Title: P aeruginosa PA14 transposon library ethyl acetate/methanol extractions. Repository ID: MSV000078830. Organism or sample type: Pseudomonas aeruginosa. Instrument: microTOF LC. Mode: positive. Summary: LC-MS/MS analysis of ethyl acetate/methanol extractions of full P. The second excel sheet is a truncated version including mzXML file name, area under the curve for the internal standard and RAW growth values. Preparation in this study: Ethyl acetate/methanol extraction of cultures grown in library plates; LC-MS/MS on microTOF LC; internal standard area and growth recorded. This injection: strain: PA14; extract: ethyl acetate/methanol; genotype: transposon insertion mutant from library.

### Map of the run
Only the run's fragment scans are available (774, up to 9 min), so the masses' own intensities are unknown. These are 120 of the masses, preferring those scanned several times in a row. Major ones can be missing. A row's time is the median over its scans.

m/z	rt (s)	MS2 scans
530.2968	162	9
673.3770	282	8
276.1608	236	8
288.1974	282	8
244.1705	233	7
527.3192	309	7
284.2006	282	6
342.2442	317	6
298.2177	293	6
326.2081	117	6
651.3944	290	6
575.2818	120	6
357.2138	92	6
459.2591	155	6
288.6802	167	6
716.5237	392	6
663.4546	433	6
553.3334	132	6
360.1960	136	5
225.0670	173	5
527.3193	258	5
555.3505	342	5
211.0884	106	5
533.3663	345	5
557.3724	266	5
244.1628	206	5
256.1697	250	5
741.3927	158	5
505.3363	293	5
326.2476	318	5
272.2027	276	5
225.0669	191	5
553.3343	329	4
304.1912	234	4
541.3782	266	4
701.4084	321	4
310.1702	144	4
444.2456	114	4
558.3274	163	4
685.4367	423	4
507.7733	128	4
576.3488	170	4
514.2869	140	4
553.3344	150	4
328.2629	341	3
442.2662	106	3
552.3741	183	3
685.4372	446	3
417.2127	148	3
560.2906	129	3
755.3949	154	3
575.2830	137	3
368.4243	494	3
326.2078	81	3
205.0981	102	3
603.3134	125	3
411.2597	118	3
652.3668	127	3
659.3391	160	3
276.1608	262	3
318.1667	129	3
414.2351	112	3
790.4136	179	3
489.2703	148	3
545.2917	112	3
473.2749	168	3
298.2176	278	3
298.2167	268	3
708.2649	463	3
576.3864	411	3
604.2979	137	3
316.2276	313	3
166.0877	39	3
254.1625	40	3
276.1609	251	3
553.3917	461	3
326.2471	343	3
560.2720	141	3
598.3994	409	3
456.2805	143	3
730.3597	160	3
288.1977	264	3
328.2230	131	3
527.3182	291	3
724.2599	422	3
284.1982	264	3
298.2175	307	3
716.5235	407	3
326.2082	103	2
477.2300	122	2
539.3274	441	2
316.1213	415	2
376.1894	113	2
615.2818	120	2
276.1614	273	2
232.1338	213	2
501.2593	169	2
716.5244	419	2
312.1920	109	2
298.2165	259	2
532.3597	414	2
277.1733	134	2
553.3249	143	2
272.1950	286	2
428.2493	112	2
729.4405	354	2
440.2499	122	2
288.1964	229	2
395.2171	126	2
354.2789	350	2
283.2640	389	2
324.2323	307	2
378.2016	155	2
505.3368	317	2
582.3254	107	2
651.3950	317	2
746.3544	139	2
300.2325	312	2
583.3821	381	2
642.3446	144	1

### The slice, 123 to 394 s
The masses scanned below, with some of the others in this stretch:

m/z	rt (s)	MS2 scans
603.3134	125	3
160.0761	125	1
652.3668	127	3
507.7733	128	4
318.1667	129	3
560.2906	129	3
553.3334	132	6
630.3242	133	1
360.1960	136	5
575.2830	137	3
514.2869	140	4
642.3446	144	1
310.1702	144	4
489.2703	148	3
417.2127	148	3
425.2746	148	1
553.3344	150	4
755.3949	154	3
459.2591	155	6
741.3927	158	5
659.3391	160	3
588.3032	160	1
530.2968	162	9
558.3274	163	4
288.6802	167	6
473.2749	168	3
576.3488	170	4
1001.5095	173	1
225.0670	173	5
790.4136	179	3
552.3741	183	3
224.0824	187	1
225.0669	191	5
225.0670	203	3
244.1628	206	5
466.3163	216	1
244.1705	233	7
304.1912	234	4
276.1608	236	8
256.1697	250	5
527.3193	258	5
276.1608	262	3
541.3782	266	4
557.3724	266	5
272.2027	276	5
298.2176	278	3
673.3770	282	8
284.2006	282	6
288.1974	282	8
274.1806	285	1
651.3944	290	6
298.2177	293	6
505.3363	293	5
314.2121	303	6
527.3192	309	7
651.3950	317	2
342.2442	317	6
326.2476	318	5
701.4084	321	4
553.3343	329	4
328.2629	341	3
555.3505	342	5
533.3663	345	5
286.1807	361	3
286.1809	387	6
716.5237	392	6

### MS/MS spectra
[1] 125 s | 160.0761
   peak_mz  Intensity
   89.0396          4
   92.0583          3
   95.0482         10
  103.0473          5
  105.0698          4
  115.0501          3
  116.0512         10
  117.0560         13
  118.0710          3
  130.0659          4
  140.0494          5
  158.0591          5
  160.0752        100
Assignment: C10H10NO+; most likely C10H9NO as [M+H]+. No structure assigned. Likely class: Quinolines and derivatives.
Ranked candidates for C10H9NO [M+H]+:
  0.30 tiliquinol, Cc1ccc(O)c2ncccc12
  0.05 Hydroxymethylquinoline, Cc1cc(O)c2ccccc2n1
  0.04 8-Hydroxyquinaldine, Cc1ccc2cccc(O)c2n1
  0.03 8-methyl-1H-quinolin-4-one, Cc1cccc2c(=O)cc[nH]c12
  0.58 not listed

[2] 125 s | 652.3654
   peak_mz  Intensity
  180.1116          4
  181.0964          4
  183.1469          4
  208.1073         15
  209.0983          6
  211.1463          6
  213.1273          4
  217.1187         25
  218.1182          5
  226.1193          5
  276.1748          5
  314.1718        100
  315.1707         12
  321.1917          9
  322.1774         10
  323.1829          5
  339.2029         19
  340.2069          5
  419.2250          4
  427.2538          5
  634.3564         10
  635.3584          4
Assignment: C30H50N7O9+; most likely C30H49N7O9 as [M+H]+. No structure assigned. Likely class: Polypeptides.
Ranked candidates for C30H49N7O9 [M+H]+:
  0.16 CC(C)CC(NC(=O)C1CCCN1C(=O)C(N)CCC(N)=O)C(=O)N1CCCC1C(=O)N1CCCC1C(=O)NC(C(=O)O)C(C)O (in silico)
  0.84 not listed

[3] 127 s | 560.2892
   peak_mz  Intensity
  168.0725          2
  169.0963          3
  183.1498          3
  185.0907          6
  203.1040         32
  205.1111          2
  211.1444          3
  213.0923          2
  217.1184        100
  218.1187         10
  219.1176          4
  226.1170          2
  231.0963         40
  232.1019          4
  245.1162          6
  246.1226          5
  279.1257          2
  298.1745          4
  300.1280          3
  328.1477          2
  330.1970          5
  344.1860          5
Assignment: C24H42N5O10+; most likely C24H41N5O10 as [M+H]+. No structure assigned. Likely class: Polypeptides.
Ranked candidates for C24H41N5O10 [M+H]+:
  0.10 CCC(C)C(NC(=O)C(CCC(=O)O)NC(=O)C(N)C(C)O)C(=O)N1CCCC1C(=O)NC(C(=O)O)C(C)O (in silico)
  0.05 CC(C)CC(NC(=O)C(CCC(=O)O)NC(=O)C(N)C(C)O)C(=O)N1CCCC1C(=O)NC(C(=O)O)C(C)O (in silico)
  0.85 not listed

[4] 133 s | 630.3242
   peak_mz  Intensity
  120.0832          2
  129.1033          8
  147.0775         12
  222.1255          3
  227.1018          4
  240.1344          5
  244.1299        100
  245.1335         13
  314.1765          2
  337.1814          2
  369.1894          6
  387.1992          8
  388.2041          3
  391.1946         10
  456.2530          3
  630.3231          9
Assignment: C30H44N7O8+; most likely C30H43N7O8 as [M+H]+. No structure assigned. Likely class: Polypeptides.
Ranked candidates for C30H43N7O8 [M+H]+:
  0.23 NCCCCC(NC(=O)C1CCC(=O)N1)C(=O)NC(Cc1ccccc1)C(=O)N1CCCC1C(=O)NC(CCC(N)=O)C(=O)O (in silico)
  0.77 not listed

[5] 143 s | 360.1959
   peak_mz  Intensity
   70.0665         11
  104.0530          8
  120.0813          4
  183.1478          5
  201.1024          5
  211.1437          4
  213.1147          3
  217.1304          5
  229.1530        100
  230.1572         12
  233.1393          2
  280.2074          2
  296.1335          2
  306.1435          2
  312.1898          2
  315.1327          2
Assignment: The ion is C19H26N3O4+. May be an in-source fragment.

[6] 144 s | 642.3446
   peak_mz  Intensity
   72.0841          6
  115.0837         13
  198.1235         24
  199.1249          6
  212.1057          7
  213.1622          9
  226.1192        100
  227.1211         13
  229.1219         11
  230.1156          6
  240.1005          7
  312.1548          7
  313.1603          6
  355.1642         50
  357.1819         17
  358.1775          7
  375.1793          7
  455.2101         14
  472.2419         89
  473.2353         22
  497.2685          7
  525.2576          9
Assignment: C28H48N7O10+; most likely C28H47N7O10 as [M+H]+. No structure assigned.

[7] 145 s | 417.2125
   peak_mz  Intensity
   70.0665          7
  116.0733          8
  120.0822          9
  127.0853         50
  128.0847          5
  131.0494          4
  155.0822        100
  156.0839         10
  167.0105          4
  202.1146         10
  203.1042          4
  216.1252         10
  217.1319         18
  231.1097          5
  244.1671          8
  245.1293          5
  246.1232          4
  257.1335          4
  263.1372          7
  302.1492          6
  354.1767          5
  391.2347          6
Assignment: C21H29N4O5+; most likely C21H28N4O5 as [M+H]+. No structure assigned. Likely class: Polypeptides.
Ranked candidates for C21H28N4O5 [M+H]+:
  0.34 NC(Cc1ccccc1)C(=O)N1CCCC1C(=O)NCC(=O)N1CCCC1C(=O)O
  0.12 NCC(=O)N1CCCC1C(=O)NC(Cc1ccccc1)C(=O)N1CCCC1C(=O)O (in silico)
  0.54 not listed

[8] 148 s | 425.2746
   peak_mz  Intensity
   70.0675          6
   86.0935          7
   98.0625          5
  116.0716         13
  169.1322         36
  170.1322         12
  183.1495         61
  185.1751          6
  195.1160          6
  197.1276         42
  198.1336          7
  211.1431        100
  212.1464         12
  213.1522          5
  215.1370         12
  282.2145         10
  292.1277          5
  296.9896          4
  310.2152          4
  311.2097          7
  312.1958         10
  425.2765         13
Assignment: C21H37N4O5+; most likely C21H36N4O5 as [M+H]+. No structure assigned.
Ranked candidates for C21H36N4O5 [M+H]+:
  0.14 CC(C)CC(N)C(=O)N1CCCC1C(=O)NC(C(=O)N1CCCC1C(=O)O)C(C)C (in silico)
  0.04 CCC(C)C(N)C(=O)N1CCCC1C(=O)NC(C(=O)N1CCCC1C(=O)O)C(C)C (in silico)
  0.82 not listed

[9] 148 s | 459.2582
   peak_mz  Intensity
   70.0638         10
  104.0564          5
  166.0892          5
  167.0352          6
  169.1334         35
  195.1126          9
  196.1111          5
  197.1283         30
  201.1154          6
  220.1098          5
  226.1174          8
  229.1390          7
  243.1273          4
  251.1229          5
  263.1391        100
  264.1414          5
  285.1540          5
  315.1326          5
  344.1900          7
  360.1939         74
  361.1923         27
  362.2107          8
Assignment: C24H35N4O5+; most likely C24H34N4O5 as [M+H]+. No structure assigned. Likely class: Polypeptides.
Ranked candidates for C24H34N4O5 [M+H]+:
  0.23 CC(C)C(N)C(=O)N1CCCC1C(=O)N1CCCC1C(=O)NC(Cc1ccccc1)C(=O)O (in silico)
  0.77 not listed

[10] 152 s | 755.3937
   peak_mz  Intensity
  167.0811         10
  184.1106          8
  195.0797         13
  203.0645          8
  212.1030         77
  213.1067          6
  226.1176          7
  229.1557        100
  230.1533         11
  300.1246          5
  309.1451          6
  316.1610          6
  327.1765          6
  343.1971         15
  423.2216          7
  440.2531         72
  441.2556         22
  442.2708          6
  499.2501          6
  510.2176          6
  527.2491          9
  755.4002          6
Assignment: C33H55N8O12+; most likely C33H54N8O12 as [M+H]+. No structure assigned.

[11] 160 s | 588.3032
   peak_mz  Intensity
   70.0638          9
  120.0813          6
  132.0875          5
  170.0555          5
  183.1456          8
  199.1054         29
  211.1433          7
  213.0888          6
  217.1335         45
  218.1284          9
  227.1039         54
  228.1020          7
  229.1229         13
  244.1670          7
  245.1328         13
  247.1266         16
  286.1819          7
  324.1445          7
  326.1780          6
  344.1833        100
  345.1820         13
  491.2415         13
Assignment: C29H42N5O8+; most likely C29H41N5O8 as [M+H]+. No structure assigned. Likely class: Polypeptides.
Ranked candidates for C29H41N5O8 [M+H]+:
  0.18 CC(C)C(NC(=O)C(CCC(=O)O)NC(=O)C1CCCN1C(=O)C(Cc1ccccc1)NC(=O)C1CCCN1)C(=O)O (in silico)
  0.03 CC(C)C(NC(=O)C(CCC(=O)O)NC(=O)C1CCCN1C(=O)C1CCCN1C(=O)C(N)Cc1ccccc1)C(=O)O (in silico)
  0.79 not listed

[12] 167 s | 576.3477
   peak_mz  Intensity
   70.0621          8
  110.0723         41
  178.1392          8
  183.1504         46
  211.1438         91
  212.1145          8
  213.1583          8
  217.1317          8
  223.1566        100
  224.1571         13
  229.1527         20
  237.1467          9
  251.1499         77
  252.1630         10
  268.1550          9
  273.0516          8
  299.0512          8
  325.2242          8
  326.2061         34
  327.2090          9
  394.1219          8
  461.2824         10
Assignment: C28H46N7O6+; most likely C28H45N7O6 as [M+H]+. No structure assigned. Likely class: Polypeptides.
Ranked candidates for C28H45N7O6 [M+H]+:
  0.13 CC(C)CC(NC(=O)C1CCCN1C(=O)C(CC(C)C)NC(=O)C(N)Cc1cnc[nH]1)C(=O)N1CCCC1C(=O)O
  0.04 CCC(C)C(NC(=O)C1CCCN1C(=O)C(NC(=O)C(N)Cc1cnc[nH]1)C(C)CC)C(=O)N1CCCC1C(=O)O (in silico)
  0.03 CCC(C)C(NC(=O)C(N)Cc1cnc[nH]1)C(=O)N1CCCC1C(=O)NC(CC(C)C)C(=O)N1CCCC1C(=O)O (in silico)
  0.80 not listed

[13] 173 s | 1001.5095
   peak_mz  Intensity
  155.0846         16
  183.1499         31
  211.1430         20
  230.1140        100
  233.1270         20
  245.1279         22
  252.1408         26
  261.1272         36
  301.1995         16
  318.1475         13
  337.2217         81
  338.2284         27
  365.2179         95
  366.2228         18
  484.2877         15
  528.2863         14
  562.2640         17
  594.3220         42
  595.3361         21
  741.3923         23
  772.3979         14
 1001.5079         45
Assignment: C50H69N10O12+; most likely C50H68N10O12 as [M+H]+. No structure assigned.
Ranked candidates for C50H68N10O12 [M+H]+:
  0.48 CCC(C)C(NC(=O)C1CCCN1C(=O)CNC(=O)C1CCCN1C(=O)C(Cc1ccccc1)NC(=O)C1CCCN1C(=O)C(N)Cc1ccc(O)cc1)C(=O)N1CCCC1C(=O)NC(CC(N)=O)C(=O)O
  0.52 not listed

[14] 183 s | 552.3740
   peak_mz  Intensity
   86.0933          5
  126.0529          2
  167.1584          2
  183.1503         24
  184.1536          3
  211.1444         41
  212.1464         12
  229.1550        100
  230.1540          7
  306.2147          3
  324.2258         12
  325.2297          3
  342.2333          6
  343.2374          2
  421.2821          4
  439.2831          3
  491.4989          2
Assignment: C28H50N5O6+; most likely C28H49N5O6 as [M+H]+. No structure assigned.
Ranked candidates for C28H49N5O6 [M+H]+:
  0.33 CC(C)CC(N)C(=O)N1CCCC1C(=O)NC(CC(C)C)C(=O)N1CCCC1C(=O)NC(CC(C)C)C(=O)O
  0.10 CCC(C)C(N)C(=O)N1CCCC1C(=O)NC(C(=O)N1CCCC1C(=O)NC(C(=O)O)C(C)CC)C(C)CC (in silico)
  0.57 not listed

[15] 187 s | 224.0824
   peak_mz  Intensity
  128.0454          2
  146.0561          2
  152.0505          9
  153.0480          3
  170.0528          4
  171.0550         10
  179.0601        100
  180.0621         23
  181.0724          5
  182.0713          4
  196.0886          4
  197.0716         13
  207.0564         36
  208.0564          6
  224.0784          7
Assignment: Best structure, with high confidence: phenazine-1-carboxamide, NC(=O)c1cccc2nc3ccccc3nc12 (C13H9N3O, [M+H]+). Likely class: Diazanaphthalenes.
Ranked candidates for C13H9N3O [M+H]+:
  0.93 phenazine-1-carboxamide, NC(=O)c1cccc2nc3ccccc3nc12
  0.07 not listed

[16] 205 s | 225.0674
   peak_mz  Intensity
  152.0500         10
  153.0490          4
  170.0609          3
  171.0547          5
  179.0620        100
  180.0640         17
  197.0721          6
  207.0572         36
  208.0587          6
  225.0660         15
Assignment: Best structure, with high confidence: phenazine-1-carboxylic acid, O=C(O)c1cccc2nc3ccccc3nc12 (C13H8N2O2, [M+H]+). Likely class: Diazanaphthalenes.
Ranked candidates for C13H8N2O2 [M+H]+:
  0.96 phenazine-1-carboxylic acid, O=C(O)c1cccc2nc3ccccc3nc12
  0.04 not listed

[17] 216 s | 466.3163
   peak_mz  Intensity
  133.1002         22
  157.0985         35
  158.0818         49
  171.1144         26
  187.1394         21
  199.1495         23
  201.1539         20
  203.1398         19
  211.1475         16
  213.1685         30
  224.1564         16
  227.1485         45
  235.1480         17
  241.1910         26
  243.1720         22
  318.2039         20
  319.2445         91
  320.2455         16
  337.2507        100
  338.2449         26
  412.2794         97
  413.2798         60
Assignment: The ion is C26H44NO6+. Likely class: Steroids and steroid derivatives.

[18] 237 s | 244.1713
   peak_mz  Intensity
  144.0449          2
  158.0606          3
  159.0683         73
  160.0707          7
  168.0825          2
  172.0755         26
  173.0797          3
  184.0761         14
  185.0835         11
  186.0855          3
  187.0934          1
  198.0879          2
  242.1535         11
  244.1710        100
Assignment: Best structure, with high confidence: HHQ, CCCCCCCc1cc(=O)c2ccccc2[nH]1 (C16H21NO, [M+H]+). Likely class: Quinolines and derivatives.
Ranked candidates for C16H21NO [M+H]+:
  0.96 HHQ, CCCCCCCc1cc(=O)c2ccccc2[nH]1
  0.04 not listed

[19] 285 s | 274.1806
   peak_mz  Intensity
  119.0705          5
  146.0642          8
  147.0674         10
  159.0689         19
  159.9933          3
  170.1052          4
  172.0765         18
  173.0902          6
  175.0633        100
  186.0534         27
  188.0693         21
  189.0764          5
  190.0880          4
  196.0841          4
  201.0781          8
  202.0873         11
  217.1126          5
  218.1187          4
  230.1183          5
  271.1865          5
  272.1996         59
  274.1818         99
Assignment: C17H24NO2+; most likely C17H23NO2 as [M+H]+. No structure assigned. Likely class: Quinolines and derivatives.
Ranked candidates for C17H23NO2 [M+H]+:
  0.11 1-hydroxy-2-octylquinolin-4-one, CCCCCCCCc1cc(=O)c2ccccc2n1O
  0.11 3-hydroxy-2-octyl-1H-quinolin-4-one, CCCCCCCCc1nc2ccccc2c(O)c1O (in silico)
  0.07 2-heptyl-1-methoxy-4(1H)-quinolinone, CCCCCCCc1cc(=O)c2ccccc2n1OC
  0.03 CCCCCCCc1[nH]c2ccccc2c(=O)c1OC (in silico)
  0.68 not listed

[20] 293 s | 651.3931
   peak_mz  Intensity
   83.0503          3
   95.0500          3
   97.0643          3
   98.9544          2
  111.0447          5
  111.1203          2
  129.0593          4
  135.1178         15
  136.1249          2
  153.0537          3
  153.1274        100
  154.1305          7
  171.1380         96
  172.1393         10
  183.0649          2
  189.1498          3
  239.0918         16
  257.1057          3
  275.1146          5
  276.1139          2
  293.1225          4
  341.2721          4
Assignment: The ion is C32H59O13+. Likely class: Fatty Acyls.

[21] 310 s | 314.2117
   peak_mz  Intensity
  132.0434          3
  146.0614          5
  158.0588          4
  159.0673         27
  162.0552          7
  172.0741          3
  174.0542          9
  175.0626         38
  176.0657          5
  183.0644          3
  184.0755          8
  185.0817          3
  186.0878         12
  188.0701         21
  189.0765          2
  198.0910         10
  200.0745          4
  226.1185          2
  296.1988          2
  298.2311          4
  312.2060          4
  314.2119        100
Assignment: C20H28NO2+; most likely C20H27NO2 as [M+H]+. No structure assigned. Likely class: Quinolines and derivatives.
Ranked candidates for C20H27NO2 [M+H]+:
  0.21 1-hydroxy-2-[(Z)-undec-4-enyl]quinolin-4-one, CCCCCCC=CCCCc1cc(=O)c2ccccc2n1O
  0.03 CCCCCCC=CCCCc1[nH]c2ccccc2c(=O)c1O (in silico)
  0.76 not listed

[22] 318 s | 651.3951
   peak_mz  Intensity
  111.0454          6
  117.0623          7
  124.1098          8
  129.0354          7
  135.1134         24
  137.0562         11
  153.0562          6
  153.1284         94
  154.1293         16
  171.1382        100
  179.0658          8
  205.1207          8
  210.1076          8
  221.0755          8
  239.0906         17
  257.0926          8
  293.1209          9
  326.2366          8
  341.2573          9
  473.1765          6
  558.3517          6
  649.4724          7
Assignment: C32H59O13+; most likely C32H58O13 as [M+H]+. No structure assigned. Likely class: Fatty Acyls.
Ranked candidates for C32H58O13 [M+H]+:
  0.49 Rha-Rha-C10-C10, CCCCCCCC(CC(=O)O)OC(=O)CC(CCCCCCC)OC1OC(C)C(O)C(O)C1OC1OC(C)C(O)C(O)C1O
  0.10 CCCCCCCC(CC(=O)O)OC(=O)CC(CCCCCCC)OC1OC(C)C(O)C(OC2OC(C)C(O)C(O)C2O)C1O
  0.41 not listed

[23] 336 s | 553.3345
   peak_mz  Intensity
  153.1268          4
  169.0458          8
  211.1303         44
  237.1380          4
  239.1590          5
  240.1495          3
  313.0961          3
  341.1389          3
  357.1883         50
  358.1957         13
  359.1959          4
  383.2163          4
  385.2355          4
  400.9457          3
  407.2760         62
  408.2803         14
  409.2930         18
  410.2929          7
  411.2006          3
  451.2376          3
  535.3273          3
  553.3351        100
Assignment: C28H50NaO9+; most likely C28H50O9 as [M+Na]+. No structure assigned. Likely class: Fatty Acyls.
Ranked candidates for C28H50O9 [M+Na]+:
  0.12 CCCCCCC=CCC(CC(=O)OC(CCCCCCC)CC(=O)O)OC1OC(C)C(O)C(O)C1O
  0.11 CCCCCCCC=CC(CC(=O)O)OC(=O)CC(CCCCCCC)OC1OC(C)C(O)C(O)C1O (in silico)
  0.77 not listed

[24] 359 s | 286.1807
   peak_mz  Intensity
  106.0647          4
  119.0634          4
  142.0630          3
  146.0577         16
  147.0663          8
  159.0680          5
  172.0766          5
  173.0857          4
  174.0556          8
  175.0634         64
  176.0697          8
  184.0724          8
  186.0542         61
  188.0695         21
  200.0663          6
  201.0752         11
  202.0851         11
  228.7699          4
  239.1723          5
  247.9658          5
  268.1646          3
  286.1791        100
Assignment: C18H24NO2+; most likely C18H23NO2 as [M+H]+. No structure assigned. Likely class: Quinolines and derivatives.

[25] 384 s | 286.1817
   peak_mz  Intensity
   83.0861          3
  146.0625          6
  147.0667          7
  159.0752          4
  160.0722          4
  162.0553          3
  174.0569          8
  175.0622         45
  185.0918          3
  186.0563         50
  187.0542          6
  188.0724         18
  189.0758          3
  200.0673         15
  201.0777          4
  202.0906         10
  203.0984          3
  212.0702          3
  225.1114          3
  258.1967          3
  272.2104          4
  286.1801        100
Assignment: C18H24NO2+; most likely C18H23NO2 as [M+H]+. No structure assigned. Likely class: Quinolines and derivatives.
Ranked candidates for C18H23NO2 [M+H]+:
  0.31 1-hydroxy-2-(non-1-en-1-yl)quinolin-4-one, CCCCCCCC=Cc1cc(=O)c2ccccc2n1O
  0.09 CCCCCCCC=Cc1[nH]c2ccccc2c(=O)c1O (in silico)
  0.60 not listed

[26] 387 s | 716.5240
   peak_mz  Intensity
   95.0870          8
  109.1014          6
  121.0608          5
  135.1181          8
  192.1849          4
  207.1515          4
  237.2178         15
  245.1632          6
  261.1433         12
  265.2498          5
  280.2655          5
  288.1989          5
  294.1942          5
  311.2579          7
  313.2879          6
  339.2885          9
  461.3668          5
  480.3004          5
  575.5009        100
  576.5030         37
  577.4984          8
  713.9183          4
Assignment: The ion is C39H75NO8P+. Likely class: Glycerophospholipids.

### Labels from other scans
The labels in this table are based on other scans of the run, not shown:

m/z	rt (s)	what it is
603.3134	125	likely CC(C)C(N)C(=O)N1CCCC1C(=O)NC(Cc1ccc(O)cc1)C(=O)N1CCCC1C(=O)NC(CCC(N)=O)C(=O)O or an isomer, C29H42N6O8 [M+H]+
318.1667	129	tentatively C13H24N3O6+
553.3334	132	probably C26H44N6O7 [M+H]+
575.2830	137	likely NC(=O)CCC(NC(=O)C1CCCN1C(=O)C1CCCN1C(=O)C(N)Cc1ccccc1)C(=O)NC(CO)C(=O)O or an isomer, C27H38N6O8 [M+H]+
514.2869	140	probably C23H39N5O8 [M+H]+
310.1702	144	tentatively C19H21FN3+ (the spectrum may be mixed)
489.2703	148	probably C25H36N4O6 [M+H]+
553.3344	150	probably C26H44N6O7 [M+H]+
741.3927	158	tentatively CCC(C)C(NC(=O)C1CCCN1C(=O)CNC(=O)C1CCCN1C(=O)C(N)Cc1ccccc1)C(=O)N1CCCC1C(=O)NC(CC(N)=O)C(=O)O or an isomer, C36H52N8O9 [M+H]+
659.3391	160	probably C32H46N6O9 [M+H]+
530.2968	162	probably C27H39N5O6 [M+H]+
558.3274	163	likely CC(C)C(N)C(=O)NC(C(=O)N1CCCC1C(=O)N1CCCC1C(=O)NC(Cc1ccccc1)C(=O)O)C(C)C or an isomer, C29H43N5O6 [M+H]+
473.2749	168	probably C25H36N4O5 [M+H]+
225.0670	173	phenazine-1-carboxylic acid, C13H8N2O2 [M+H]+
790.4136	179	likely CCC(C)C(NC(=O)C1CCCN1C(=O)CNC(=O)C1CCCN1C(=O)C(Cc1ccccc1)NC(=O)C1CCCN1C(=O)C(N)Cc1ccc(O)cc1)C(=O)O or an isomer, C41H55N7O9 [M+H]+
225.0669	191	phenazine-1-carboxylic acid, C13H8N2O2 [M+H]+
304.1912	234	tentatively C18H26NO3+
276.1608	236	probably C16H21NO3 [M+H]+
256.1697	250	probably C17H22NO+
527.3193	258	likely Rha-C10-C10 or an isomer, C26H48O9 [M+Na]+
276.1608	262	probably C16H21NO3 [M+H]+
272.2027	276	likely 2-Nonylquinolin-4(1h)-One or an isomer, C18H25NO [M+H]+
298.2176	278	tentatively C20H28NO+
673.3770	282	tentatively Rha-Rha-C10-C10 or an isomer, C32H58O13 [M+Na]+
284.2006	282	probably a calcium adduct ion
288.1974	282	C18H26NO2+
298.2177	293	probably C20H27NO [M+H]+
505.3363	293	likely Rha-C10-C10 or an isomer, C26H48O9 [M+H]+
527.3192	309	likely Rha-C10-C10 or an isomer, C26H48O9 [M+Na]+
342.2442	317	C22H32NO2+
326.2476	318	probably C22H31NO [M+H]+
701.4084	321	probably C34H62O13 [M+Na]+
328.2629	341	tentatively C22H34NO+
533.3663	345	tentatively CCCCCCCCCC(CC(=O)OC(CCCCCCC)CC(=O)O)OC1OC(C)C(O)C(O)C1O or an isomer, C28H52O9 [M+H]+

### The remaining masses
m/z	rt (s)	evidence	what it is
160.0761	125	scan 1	probably C10H9NO [M+H]+
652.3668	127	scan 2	probably C30H49N7O9 [M+H]+
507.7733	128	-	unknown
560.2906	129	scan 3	probably C24H41N5O10 [M+H]+
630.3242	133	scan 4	probably C30H43N7O8 [M+H]+
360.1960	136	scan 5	probably C19H26N3O4+
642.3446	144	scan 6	probably C28H47N7O10 [M+H]+
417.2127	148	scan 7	probably C21H28N4O5 [M+H]+
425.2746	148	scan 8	probably C21H36N4O5 [M+H]+
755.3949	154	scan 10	probably C33H54N8O12 [M+H]+
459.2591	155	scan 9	probably C24H34N4O5 [M+H]+
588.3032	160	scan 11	probably C29H41N5O8 [M+H]+
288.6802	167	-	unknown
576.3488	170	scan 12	probably C28H45N7O6 [M+H]+
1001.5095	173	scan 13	probably C50H68N10O12 [M+H]+
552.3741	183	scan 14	probably C28H49N5O6 [M+H]+
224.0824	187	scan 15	phenazine-1-carboxamide, C13H9N3O [M+H]+
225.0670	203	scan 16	phenazine-1-carboxylic acid, C13H8N2O2 [M+H]+
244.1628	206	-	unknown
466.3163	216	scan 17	C26H44NO6+
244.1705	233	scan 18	HHQ, C16H21NO [M+H]+
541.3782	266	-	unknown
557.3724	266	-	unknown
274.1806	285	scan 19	probably C17H23NO2 [M+H]+
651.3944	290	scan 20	C32H59O13+
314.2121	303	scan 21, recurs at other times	probably C20H27NO2 [M+H]+ (perhaps background, or a peak's tail)
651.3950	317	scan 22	probably C32H58O13 [M+H]+
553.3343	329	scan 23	probably C28H50O9 [M+Na]+
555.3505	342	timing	probably [M+Na]+ of the molecule that gives 533.3663 (C28H52O9)
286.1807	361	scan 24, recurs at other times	probably C18H23NO2 [M+H]+ (perhaps background, or a peak's tail)
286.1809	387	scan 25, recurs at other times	probably C18H23NO2 [M+H]+ (perhaps background, or a peak's tail)
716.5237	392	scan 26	C39H75NO8P+

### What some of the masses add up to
- At 345 s, 2 masses probably come from one molecule, tentatively CCCCCCCCCC(CC(=O)OC(CCCCCCC)CC(=O)O)OC1OC(C)C(O)C(O)C1O or an isomer (C28H52O9): 533.3663 [M+H]+ and 555.3505 [M+Na]+.